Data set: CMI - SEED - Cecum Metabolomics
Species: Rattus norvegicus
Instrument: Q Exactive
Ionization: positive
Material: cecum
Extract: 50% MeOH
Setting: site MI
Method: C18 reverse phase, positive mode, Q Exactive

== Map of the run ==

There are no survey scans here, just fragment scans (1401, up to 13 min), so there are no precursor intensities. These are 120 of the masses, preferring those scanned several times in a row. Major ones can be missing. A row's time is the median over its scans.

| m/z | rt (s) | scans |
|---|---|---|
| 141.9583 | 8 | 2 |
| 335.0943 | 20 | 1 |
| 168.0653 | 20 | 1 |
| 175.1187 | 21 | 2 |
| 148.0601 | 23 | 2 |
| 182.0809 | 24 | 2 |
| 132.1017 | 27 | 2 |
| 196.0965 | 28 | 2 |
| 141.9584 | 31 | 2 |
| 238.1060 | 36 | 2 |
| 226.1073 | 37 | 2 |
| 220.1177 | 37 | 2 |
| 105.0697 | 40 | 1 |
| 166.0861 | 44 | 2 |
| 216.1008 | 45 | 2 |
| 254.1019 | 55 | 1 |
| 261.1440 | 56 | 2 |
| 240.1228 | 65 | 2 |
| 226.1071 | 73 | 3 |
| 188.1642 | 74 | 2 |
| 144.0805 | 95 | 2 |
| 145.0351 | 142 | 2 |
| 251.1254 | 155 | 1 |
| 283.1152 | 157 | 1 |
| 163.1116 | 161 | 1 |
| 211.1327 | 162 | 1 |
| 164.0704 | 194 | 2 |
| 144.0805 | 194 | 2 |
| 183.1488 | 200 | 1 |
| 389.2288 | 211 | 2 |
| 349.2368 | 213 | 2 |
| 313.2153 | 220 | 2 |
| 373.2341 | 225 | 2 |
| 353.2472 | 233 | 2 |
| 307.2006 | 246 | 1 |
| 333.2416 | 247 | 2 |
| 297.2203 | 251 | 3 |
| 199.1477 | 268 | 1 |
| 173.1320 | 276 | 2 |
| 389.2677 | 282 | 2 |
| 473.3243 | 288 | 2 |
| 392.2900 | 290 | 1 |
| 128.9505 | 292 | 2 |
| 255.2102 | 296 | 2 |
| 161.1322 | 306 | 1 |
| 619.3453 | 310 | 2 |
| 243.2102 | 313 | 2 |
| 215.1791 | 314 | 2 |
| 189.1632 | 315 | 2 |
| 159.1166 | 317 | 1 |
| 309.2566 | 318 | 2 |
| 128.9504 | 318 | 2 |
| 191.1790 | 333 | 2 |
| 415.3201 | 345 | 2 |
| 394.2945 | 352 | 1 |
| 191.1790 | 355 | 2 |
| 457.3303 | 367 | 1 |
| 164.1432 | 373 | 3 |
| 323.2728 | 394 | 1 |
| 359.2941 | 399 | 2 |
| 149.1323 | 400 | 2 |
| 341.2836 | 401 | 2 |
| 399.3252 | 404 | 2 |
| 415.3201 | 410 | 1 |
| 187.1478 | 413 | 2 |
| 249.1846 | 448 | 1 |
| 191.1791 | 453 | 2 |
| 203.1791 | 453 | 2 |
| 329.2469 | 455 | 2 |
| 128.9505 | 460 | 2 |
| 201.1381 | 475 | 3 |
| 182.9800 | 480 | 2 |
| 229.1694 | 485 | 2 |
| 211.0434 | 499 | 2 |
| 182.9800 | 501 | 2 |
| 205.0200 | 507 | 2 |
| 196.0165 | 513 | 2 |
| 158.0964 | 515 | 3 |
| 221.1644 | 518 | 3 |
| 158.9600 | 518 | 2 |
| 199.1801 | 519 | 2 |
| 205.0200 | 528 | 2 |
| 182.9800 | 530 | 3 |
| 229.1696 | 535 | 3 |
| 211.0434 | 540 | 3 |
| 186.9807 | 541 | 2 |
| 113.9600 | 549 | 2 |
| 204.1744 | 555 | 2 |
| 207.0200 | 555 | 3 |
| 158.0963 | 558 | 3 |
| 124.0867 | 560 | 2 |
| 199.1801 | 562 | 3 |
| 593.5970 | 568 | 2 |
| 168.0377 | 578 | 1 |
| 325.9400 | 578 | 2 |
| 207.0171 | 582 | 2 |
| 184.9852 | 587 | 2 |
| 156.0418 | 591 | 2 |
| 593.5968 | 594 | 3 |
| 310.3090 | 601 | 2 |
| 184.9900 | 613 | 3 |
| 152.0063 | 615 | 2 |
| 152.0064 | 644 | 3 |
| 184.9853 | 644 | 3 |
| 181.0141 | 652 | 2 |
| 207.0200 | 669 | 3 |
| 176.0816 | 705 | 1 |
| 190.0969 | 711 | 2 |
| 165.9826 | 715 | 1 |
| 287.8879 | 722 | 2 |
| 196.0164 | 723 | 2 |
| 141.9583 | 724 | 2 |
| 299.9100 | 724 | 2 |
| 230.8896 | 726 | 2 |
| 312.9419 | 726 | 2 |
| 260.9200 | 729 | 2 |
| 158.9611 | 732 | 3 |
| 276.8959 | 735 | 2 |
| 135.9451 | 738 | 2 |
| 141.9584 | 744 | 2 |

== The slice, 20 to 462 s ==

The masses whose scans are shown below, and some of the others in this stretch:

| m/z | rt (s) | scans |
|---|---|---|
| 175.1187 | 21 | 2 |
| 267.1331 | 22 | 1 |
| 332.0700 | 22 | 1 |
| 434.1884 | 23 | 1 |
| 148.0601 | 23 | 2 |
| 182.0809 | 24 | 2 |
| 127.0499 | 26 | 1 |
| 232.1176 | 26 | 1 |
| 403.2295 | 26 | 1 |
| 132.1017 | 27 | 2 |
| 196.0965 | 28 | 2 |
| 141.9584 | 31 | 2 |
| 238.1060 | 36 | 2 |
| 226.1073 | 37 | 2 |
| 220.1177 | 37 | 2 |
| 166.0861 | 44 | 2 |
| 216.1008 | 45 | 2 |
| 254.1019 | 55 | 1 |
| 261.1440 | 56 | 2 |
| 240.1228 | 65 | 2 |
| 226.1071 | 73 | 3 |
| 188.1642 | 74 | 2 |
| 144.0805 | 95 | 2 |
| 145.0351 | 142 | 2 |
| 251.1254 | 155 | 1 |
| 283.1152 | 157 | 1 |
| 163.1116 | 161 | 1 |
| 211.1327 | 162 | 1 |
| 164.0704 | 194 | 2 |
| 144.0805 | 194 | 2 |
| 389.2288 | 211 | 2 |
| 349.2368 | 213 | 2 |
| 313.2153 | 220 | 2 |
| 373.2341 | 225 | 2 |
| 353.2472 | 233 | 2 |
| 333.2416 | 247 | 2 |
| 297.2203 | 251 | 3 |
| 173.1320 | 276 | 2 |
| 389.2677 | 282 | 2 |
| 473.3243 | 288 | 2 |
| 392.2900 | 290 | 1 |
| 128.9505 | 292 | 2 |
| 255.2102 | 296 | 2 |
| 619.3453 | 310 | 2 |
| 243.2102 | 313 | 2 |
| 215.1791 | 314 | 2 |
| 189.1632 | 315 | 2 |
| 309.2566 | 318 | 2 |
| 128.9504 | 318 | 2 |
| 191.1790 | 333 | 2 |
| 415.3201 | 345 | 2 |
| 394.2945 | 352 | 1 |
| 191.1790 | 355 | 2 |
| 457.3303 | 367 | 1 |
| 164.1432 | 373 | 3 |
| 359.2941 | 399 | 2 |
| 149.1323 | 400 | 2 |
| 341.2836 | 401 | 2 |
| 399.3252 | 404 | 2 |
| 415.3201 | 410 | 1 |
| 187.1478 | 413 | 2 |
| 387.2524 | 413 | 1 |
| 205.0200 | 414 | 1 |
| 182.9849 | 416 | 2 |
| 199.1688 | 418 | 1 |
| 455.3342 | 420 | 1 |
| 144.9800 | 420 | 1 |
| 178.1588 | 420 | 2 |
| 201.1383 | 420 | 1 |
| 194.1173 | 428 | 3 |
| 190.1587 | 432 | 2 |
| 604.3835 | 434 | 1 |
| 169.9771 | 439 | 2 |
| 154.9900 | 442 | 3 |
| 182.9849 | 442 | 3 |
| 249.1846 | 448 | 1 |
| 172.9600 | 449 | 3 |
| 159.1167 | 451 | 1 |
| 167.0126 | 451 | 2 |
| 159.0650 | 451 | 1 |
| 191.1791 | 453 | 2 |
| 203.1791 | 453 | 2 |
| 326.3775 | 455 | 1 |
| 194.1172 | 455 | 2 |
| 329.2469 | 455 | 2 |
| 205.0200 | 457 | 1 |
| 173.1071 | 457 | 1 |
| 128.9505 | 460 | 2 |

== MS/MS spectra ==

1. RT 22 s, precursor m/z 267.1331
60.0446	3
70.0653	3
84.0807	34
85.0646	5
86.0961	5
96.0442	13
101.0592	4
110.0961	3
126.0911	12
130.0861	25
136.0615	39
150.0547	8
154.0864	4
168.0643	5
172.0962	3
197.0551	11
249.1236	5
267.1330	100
Composition C13H19N2O4+; not identified further. Another ion of the same compound would help confirm this.
Assigned peaks: 60.0446 = C2H6NO+ | 70.0653 = C4H8N+ | 84.0807 = C5H10N+ | 85.0646 = C5H9O+ | 86.0961 = C5H12N+ | 96.0442 = C5H6NO+ | 101.0592 = C5H9O2+ | 110.0961 = C7H12N+ | 126.0911 = C7H12NO+ | 130.0861 = C6H12NO2+ | 150.0547 = C8H8NO2+ | 154.0864 = C8H12NO2+ | 168.0643 = C8H10NO3+ (loss of C5H9NO) | 172.0962 = C8H14NO3+ (loss of C5H5NO) | 197.0551 = C8H9N2O4+ (loss of C5H10) | 249.1236 = C13H17N2O3+ (loss of H2O) | 267.1330 = precursor

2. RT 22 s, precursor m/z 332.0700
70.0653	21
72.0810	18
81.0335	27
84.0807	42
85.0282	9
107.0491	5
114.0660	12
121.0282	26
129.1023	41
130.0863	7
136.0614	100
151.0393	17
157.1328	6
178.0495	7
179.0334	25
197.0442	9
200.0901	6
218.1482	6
By mass alone: 136.0614 C5H6N5+, 130.0863 C6H12NO2+, 129.1023 C6H13N2O+, 114.0660 C4H8N3O+, 107.0491 C7H7O+, 85.0282 C4H5O2+, 84.0807 C5H10N+, 81.0335 C5H5O+, 72.0810 C4H10N+, 70.0653 C4H8N+.

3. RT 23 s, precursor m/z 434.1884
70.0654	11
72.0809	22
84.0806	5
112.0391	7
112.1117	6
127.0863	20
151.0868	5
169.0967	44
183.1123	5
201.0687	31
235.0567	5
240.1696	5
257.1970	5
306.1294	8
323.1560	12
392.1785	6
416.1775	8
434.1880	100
C17H32N5O4S2+; most likely C17H31N5O4S2 as [M+H]+. No structure assigned. Likely class: Carboxylic acids and derivatives.
Assigned peaks: 70.0654 = C4H8N+ | 72.0809 = C4H10N+ | 84.0806 = C5H10N+ | 112.0391 = C5H6NO2+ | 112.1117 = C7H14N+ | 127.0863 = C6H11N2O+ | 151.0868 = C8H11N2O+ | 169.0967 = C8H13N2O2+ | 183.1123 = C9H15N2O2+ | 240.1696 = C12H22N3O2+ | 257.1970 = C12H25N4O2+ | 306.1294 = C12H24N3O2S2+ | 323.1560 = C12H27N4O2S2+ | 392.1785 = C15H30N5O3S2+ (loss of C2H2O) | 416.1775 = C17H30N5O3S2+ (loss of H2O) | 434.1880 = precursor

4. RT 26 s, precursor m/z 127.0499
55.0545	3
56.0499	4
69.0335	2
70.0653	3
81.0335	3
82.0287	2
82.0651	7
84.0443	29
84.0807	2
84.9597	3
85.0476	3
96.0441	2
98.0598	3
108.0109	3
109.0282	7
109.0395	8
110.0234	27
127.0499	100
C5H6N2O2, [M+H]+: Thymine or an isomer (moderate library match). Cc1cnc(O)nc1O.
Assigned peaks: 56.0499 = C3H6N+ (loss of C2HNO2) | 82.0287 = C4H4NO+ (loss of CH3NO) | 84.0443 = C4H6NO+ (loss of HNCO) | 109.0395 = C5H5N2O+ (loss of H2O) | 110.0234 = C5H4NO2+ (loss of NH3) | 127.0499 = precursor

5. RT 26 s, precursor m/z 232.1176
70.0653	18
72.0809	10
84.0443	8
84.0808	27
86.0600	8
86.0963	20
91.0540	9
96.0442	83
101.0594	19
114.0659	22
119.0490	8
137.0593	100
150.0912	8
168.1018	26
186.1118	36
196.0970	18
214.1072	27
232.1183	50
C10H18NO5+; most likely C10H17NO5 as [M+H]+. No structure assigned.
Assigned peaks: 70.0653 = C4H8N+ | 72.0809 = C4H10N+ | 84.0443 = C4H6NO+ | 84.0808 = C5H10N+ | 86.0600 = C4H8NO+ | 86.0963 = C5H12N+ | 91.0540 = C7H7+ | 96.0442 = C5H6NO+ | 101.0594 = C5H9O2+ | 119.0490 = C8H7O+ | 137.0593 = C8H9O2+ | 150.0912 = C9H12NO+ | 168.1018 = C9H14NO2+ (loss of CH2O2 + H2O) | 186.1118 = C9H16NO3+ (loss of CH2O2) | 196.0970 = C10H14NO3+ (loss of 2 H2O) | 214.1072 = C10H16NO4+ (loss of H2O) | 232.1183 = precursor

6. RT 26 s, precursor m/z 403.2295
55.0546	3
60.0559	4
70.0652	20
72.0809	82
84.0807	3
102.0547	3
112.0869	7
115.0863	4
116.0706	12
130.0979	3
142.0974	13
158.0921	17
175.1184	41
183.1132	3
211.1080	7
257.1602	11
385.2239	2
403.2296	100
C16H31N6O6+; most likely C16H30N6O6 as [M+H]+. No structure assigned. Likely class: Polypeptides.
Assigned peaks: 70.0652 = C4H8N+ | 72.0809 = C4H10N+ | 112.0869 = C5H10N3+ | 115.0863 = C5H11N2O+ | 116.0706 = C5H10NO2+ | 142.0974 = C6H12N3O+ | 158.0921 = C6H12N3O2+ | 175.1184 = C6H15N4O2+ | 211.1080 = C10H15N2O3+ | 257.1602 = C11H21N4O3+ | 403.2296 = precursor

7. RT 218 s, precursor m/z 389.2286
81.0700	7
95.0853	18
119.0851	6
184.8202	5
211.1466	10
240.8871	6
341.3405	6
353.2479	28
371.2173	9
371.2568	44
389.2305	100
Ion formula probably C21H34NaO5+.

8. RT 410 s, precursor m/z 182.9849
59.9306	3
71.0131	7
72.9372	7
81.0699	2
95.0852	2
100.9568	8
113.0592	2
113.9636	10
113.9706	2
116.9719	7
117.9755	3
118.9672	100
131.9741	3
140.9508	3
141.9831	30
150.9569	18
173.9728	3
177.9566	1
Reads as inorganic or metal-containing ion.

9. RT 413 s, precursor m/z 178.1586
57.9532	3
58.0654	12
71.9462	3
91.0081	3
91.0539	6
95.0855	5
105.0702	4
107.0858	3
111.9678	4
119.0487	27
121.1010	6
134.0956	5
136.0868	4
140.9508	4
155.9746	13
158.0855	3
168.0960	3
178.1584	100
Composition C12H20N+; not identified further.

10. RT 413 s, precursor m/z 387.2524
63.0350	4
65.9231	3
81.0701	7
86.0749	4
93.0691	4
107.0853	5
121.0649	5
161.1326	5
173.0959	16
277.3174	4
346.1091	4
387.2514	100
Ion formula probably C24H35O4+.
Assigned peaks: 81.0701 = C6H9+ | 93.0691 = C7H9+ | 107.0853 = C8H11+ | 121.0649 = C8H9O+ | 161.1326 = C12H17+ | 173.0959 = C12H13O+ | 387.2514 = precursor
Candidates for C24H34O4 [M+H]+, with the chance of each: CC(C)C1CC2C3C(=O)C=C4C5OC5CCC4(C)C3CCC2(C)C12OCCO2 (0.11) | 7alpha-Hydroxy-3-oxochola-1,4-dien-24-oic Acid, CC(CCC(=O)O)C1CCC2C3C(O)CC4=CC(=O)C=CC4(C)C3CCC12C (0.09) | CCOC(=O)C1(C)C(C)CC2C3CCC4=CC(=O)C=CC4(C)C3C(O)CC21C (0.07) | CC(C)OCC(=O)C1CCC2C3CCC4=CC(=O)C=CC4(C)C3C(O)CC12C (0.06) | 12alpha-Hydroxy-3-oxochola-1,4-dien-24-oic Acid, CC(CCC(=O)O)C1CCC2C3CCC4=CC(=O)C=CC4(C)C3CC(O)C12C (0.05) | not listed (0.62)

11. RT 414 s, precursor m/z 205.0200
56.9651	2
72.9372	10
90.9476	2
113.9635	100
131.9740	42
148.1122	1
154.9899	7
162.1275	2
Reads as inorganic or metal-containing ion.

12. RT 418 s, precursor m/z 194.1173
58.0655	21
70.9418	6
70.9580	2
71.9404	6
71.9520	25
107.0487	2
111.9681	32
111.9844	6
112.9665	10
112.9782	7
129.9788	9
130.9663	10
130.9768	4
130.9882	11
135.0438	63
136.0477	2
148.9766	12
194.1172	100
C11H16NO2+; most likely C11H16NO2 as [M]+. No structure assigned.

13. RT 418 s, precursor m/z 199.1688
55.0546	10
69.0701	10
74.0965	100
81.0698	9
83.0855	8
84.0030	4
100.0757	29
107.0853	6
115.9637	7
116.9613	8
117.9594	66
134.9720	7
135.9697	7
C12H23O2+; most likely C12H22O2 as [M+H]+. No structure assigned. Some main peaks are unassigned, so the spectrum may be mixed.

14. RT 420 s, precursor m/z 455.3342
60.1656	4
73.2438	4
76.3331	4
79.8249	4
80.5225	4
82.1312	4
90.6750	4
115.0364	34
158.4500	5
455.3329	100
Composition C24H48NaO6+; not identified further. Likely class: Fatty Acyls. This scan alone may not settle the call.
Assigned peaks: 115.0364 = C3H8NaO3+ | 455.3329 = precursor

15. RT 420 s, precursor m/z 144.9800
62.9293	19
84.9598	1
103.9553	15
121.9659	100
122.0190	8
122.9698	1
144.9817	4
Reads as inorganic or metal-containing ion.

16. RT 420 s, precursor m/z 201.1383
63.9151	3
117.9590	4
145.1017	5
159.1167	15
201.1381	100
C13H17N2+; most likely C13H16N2 as [M+H]+. No structure assigned.
Assigned peaks: 145.1017 = C11H13+ (loss of C2H4N2) | 159.1167 = C12H15+ (loss of CH2N2) | 201.1381 = precursor
Candidates for C13H16N2 [M+H]+, with the chance of each: C=NC=NC1=C(C)C=CCC=CC=CC1 (0.12) | 1,3-diethyl-5-methylcyclohexa-3,5-diene-1,2-dicarbonitrile, CCC1=CC(C)=CC(C#N)(CC)C1C#N (0.03) | CC1=C(NN)C=CC=CC=CC=CC=C1 (0.03) | not listed (0.82)

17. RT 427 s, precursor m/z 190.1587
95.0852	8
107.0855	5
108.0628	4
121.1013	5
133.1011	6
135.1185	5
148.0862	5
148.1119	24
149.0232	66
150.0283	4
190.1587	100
Composition C13H20N+; not identified further. This scan alone may not settle the call.

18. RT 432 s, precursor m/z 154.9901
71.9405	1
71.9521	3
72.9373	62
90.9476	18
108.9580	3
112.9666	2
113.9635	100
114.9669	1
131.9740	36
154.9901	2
Reads as inorganic or metal-containing ion.

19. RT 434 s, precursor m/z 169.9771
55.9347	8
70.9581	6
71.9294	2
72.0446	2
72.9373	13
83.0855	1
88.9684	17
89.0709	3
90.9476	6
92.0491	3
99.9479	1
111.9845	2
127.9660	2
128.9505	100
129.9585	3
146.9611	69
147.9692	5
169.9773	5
Reads as inorganic or metal-containing ion.

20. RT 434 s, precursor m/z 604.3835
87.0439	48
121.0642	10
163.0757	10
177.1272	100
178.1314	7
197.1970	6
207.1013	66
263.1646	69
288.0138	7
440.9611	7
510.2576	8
Likely Cc1cc(CCC(=O)OCCOCCOCCOC(=O)CCc2cc(C)c(O)c(C(C)(C)C)c2)cc(C(C)(C)C)c1O (C34H50O8, [M+NH4]+). Likely class: Benzene and substituted derivatives.
Assigned peaks: 87.0439 = C4H7O2+ | 121.0642 = C8H9O+ | 163.0757 = C10H11O2+ | 177.1272 = C12H17O+ (piece *Cc1cc(C)c(O)c(C(C)(C)C)c1) | 207.1013 = C12H15O3+ | 263.1646 = C16H23O3+ (piece *CCOC(=O)CCc1cc(C)c(O)c(C(C)(C)C)c1)
Candidates for C34H50O8 [M+NH4]+, with the chance of each: Cc1cc(CCC(=O)OCCOCCOCCOC(=O)CCc2cc(C)c(O)c(C(C)(C)C)c2)cc(C(C)(C)C)c1O (0.84) | not listed (0.16)

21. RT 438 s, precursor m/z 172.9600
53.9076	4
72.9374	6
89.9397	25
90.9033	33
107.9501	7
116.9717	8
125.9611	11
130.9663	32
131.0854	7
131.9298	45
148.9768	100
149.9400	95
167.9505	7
Reads as inorganic or metal-containing ion.

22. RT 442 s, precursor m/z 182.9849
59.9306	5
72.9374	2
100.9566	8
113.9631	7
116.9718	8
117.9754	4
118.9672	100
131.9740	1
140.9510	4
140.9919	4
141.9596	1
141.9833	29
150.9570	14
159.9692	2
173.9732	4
Reads as inorganic or metal-containing ion.

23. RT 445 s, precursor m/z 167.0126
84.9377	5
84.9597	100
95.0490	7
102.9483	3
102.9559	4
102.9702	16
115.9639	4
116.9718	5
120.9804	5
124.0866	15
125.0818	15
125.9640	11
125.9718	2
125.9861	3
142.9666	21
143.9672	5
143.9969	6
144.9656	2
Reads as inorganic or metal-containing ion.

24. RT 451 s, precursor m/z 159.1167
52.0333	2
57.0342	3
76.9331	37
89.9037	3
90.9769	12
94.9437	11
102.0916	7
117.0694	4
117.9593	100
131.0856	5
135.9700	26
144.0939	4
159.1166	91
Composition C12H15+; not identified further. May be an in-source fragment. Some main peaks are unassigned, so the spectrum may be mixed.

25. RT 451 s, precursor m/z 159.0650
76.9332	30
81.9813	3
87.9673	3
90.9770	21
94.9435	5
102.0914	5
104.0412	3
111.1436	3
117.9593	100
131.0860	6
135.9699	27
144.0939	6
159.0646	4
Reads as inorganic or metal-containing ion. This scan alone may not settle the call.

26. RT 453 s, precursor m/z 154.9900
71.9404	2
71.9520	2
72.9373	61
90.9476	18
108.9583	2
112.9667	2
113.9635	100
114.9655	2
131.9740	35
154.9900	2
Reads as inorganic or metal-containing ion.

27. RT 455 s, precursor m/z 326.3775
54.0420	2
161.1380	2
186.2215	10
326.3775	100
[M]+ of C22H48N; probably Didecyl-dimethylammonium, CCCCCCCCCC[N+](C)(C)CCCCCCCCCC or a near isomer. Likely class: Organonitrogen compounds.
Assigned peaks: 186.2215 = C12H28N+ | 326.3775 = precursor

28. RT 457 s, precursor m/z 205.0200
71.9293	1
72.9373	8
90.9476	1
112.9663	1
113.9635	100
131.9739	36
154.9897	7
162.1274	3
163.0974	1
Reads as inorganic or metal-containing ion.

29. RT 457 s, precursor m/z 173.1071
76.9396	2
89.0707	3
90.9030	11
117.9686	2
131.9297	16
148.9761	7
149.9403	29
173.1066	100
Reads as inorganic or metal-containing ion.

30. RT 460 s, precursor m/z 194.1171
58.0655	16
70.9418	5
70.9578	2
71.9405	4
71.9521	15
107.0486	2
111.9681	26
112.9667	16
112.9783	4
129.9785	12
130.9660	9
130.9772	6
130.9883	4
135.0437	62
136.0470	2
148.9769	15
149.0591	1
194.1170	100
C11H16NO2+; most likely C11H16NO2 as [M]+. No structure assigned.

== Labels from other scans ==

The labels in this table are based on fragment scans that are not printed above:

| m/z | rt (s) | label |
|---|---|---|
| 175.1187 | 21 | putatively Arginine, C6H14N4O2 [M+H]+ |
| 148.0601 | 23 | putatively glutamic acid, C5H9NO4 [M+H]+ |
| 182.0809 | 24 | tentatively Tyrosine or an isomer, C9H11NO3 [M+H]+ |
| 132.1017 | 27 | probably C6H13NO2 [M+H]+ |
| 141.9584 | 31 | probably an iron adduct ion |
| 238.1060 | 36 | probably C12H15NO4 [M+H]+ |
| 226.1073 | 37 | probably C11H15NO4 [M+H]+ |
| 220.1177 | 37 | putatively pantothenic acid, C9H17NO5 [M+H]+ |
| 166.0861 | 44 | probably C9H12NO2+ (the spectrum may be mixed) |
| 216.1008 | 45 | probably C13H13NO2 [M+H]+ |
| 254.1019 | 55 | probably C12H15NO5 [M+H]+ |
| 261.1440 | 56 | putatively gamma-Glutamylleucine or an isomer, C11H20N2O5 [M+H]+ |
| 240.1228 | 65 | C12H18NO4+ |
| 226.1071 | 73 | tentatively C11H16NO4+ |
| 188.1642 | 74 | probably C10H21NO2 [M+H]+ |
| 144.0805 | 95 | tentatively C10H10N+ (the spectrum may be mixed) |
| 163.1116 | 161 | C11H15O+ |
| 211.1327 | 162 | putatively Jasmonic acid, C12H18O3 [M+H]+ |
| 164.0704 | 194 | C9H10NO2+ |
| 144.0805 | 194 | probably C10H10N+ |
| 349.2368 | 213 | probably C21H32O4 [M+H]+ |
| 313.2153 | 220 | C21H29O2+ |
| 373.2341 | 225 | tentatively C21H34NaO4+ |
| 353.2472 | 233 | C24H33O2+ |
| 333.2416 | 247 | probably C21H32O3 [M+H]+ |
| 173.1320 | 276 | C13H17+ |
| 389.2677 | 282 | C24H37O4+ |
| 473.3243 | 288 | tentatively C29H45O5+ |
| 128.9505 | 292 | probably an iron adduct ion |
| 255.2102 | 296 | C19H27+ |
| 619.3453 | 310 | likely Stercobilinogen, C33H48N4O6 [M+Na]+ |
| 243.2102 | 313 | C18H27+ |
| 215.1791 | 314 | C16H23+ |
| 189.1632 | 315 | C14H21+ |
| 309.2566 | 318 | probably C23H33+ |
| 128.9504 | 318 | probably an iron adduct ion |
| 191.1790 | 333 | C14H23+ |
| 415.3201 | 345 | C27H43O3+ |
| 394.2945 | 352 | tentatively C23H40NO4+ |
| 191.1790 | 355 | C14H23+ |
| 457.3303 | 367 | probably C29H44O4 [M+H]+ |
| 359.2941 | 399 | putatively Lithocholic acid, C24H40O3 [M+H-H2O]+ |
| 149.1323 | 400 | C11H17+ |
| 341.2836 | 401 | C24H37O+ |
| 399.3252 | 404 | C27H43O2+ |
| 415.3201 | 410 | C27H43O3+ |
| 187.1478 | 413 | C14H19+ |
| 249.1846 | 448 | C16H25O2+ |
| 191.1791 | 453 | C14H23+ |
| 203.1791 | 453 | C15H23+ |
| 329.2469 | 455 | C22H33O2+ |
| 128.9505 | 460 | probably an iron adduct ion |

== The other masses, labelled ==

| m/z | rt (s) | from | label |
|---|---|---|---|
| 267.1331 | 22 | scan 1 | probably C13H19N2O4+ |
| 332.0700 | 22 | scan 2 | not assigned |
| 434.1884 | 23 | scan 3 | probably C17H31N5O4S2 [M+H]+ |
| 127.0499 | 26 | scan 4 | tentatively Thymine or an isomer, C5H6N2O2 [M+H]+ |
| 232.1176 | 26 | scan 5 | probably C10H17NO5 [M+H]+ |
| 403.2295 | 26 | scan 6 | probably C16H30N6O6 [M+H]+ |
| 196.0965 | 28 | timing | probably [M+H-2H2O]+ of the molecule that gives 232.1176 (C10H17NO5) |
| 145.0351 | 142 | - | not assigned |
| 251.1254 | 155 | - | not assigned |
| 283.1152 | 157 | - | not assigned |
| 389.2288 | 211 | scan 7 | tentatively C21H34NaO5+ |
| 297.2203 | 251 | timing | probably [M+H-2H2O]+ of the molecule that gives 333.2416 (C21H32O3) |
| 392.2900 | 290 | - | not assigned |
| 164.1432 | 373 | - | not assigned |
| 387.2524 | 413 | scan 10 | tentatively C24H35O4+ |
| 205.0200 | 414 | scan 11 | probably an inorganic or metal-containing ion |
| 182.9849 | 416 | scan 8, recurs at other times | probably an inorganic or metal-containing ion (perhaps background, or a peak's tail) |
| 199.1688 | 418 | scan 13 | probably C12H22O2 [M+H]+ (the spectrum may be mixed) |
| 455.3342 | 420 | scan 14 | probably C24H48NaO6+ |
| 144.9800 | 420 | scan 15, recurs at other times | probably an inorganic or metal-containing ion (perhaps background, or a peak's tail) |
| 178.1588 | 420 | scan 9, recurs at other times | probably C12H20N+ (perhaps background, or a peak's tail) |
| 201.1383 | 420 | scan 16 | probably C13H16N2 [M+H]+ |
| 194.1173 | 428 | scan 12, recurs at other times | probably C11H16NO2 [M]+ (perhaps background, or a peak's tail) |
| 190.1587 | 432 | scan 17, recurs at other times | probably C13H20N+ (perhaps background, or a peak's tail) |
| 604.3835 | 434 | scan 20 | likely Cc1cc(CCC(=O)OCCOCCOCCOC(=O)CCc2cc(C)c(O)c(C(C)(C)C)c2)cc(C(C)(C)C)c1O, C34H50O8 [M+NH4]+, usually a lab contaminant |
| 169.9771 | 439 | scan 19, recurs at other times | probably an inorganic or metal-containing ion (perhaps background, or a peak's tail) |
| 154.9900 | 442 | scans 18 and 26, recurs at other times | probably an inorganic or metal-containing ion (perhaps background, or a peak's tail) |
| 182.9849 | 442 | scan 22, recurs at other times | probably an inorganic or metal-containing ion (perhaps background, or a peak's tail) |
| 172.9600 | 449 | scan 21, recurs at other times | probably an inorganic or metal-containing ion (perhaps background, or a peak's tail) |
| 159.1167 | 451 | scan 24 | probably C12H15+ (the spectrum may be mixed) |
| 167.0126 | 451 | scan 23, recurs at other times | probably an inorganic or metal-containing ion (perhaps background, or a peak's tail) |
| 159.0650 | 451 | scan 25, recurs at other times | probably an inorganic or metal-containing ion (perhaps background, or a peak's tail) |
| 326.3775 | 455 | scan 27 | likely Didecyl-dimethylammonium or an isomer, C22H48N [M]+, usually a lab contaminant |
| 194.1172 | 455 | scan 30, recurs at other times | probably C11H16NO2 [M]+ (perhaps background, or a peak's tail) |
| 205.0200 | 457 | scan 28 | probably an inorganic or metal-containing ion |
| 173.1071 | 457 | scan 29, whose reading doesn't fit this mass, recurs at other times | not assigned (perhaps background, or a peak's tail) |

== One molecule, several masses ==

- At 26 s, 2 masses probably come from one molecule, C10H17NO5: 232.1176 [M+H]+ and 196.0965 [M+H-2H2O]+.
- At 247 s, 2 masses probably come from one molecule, C21H32O3: 333.2416 [M+H]+ and 297.2203 [M+H-2H2O]+.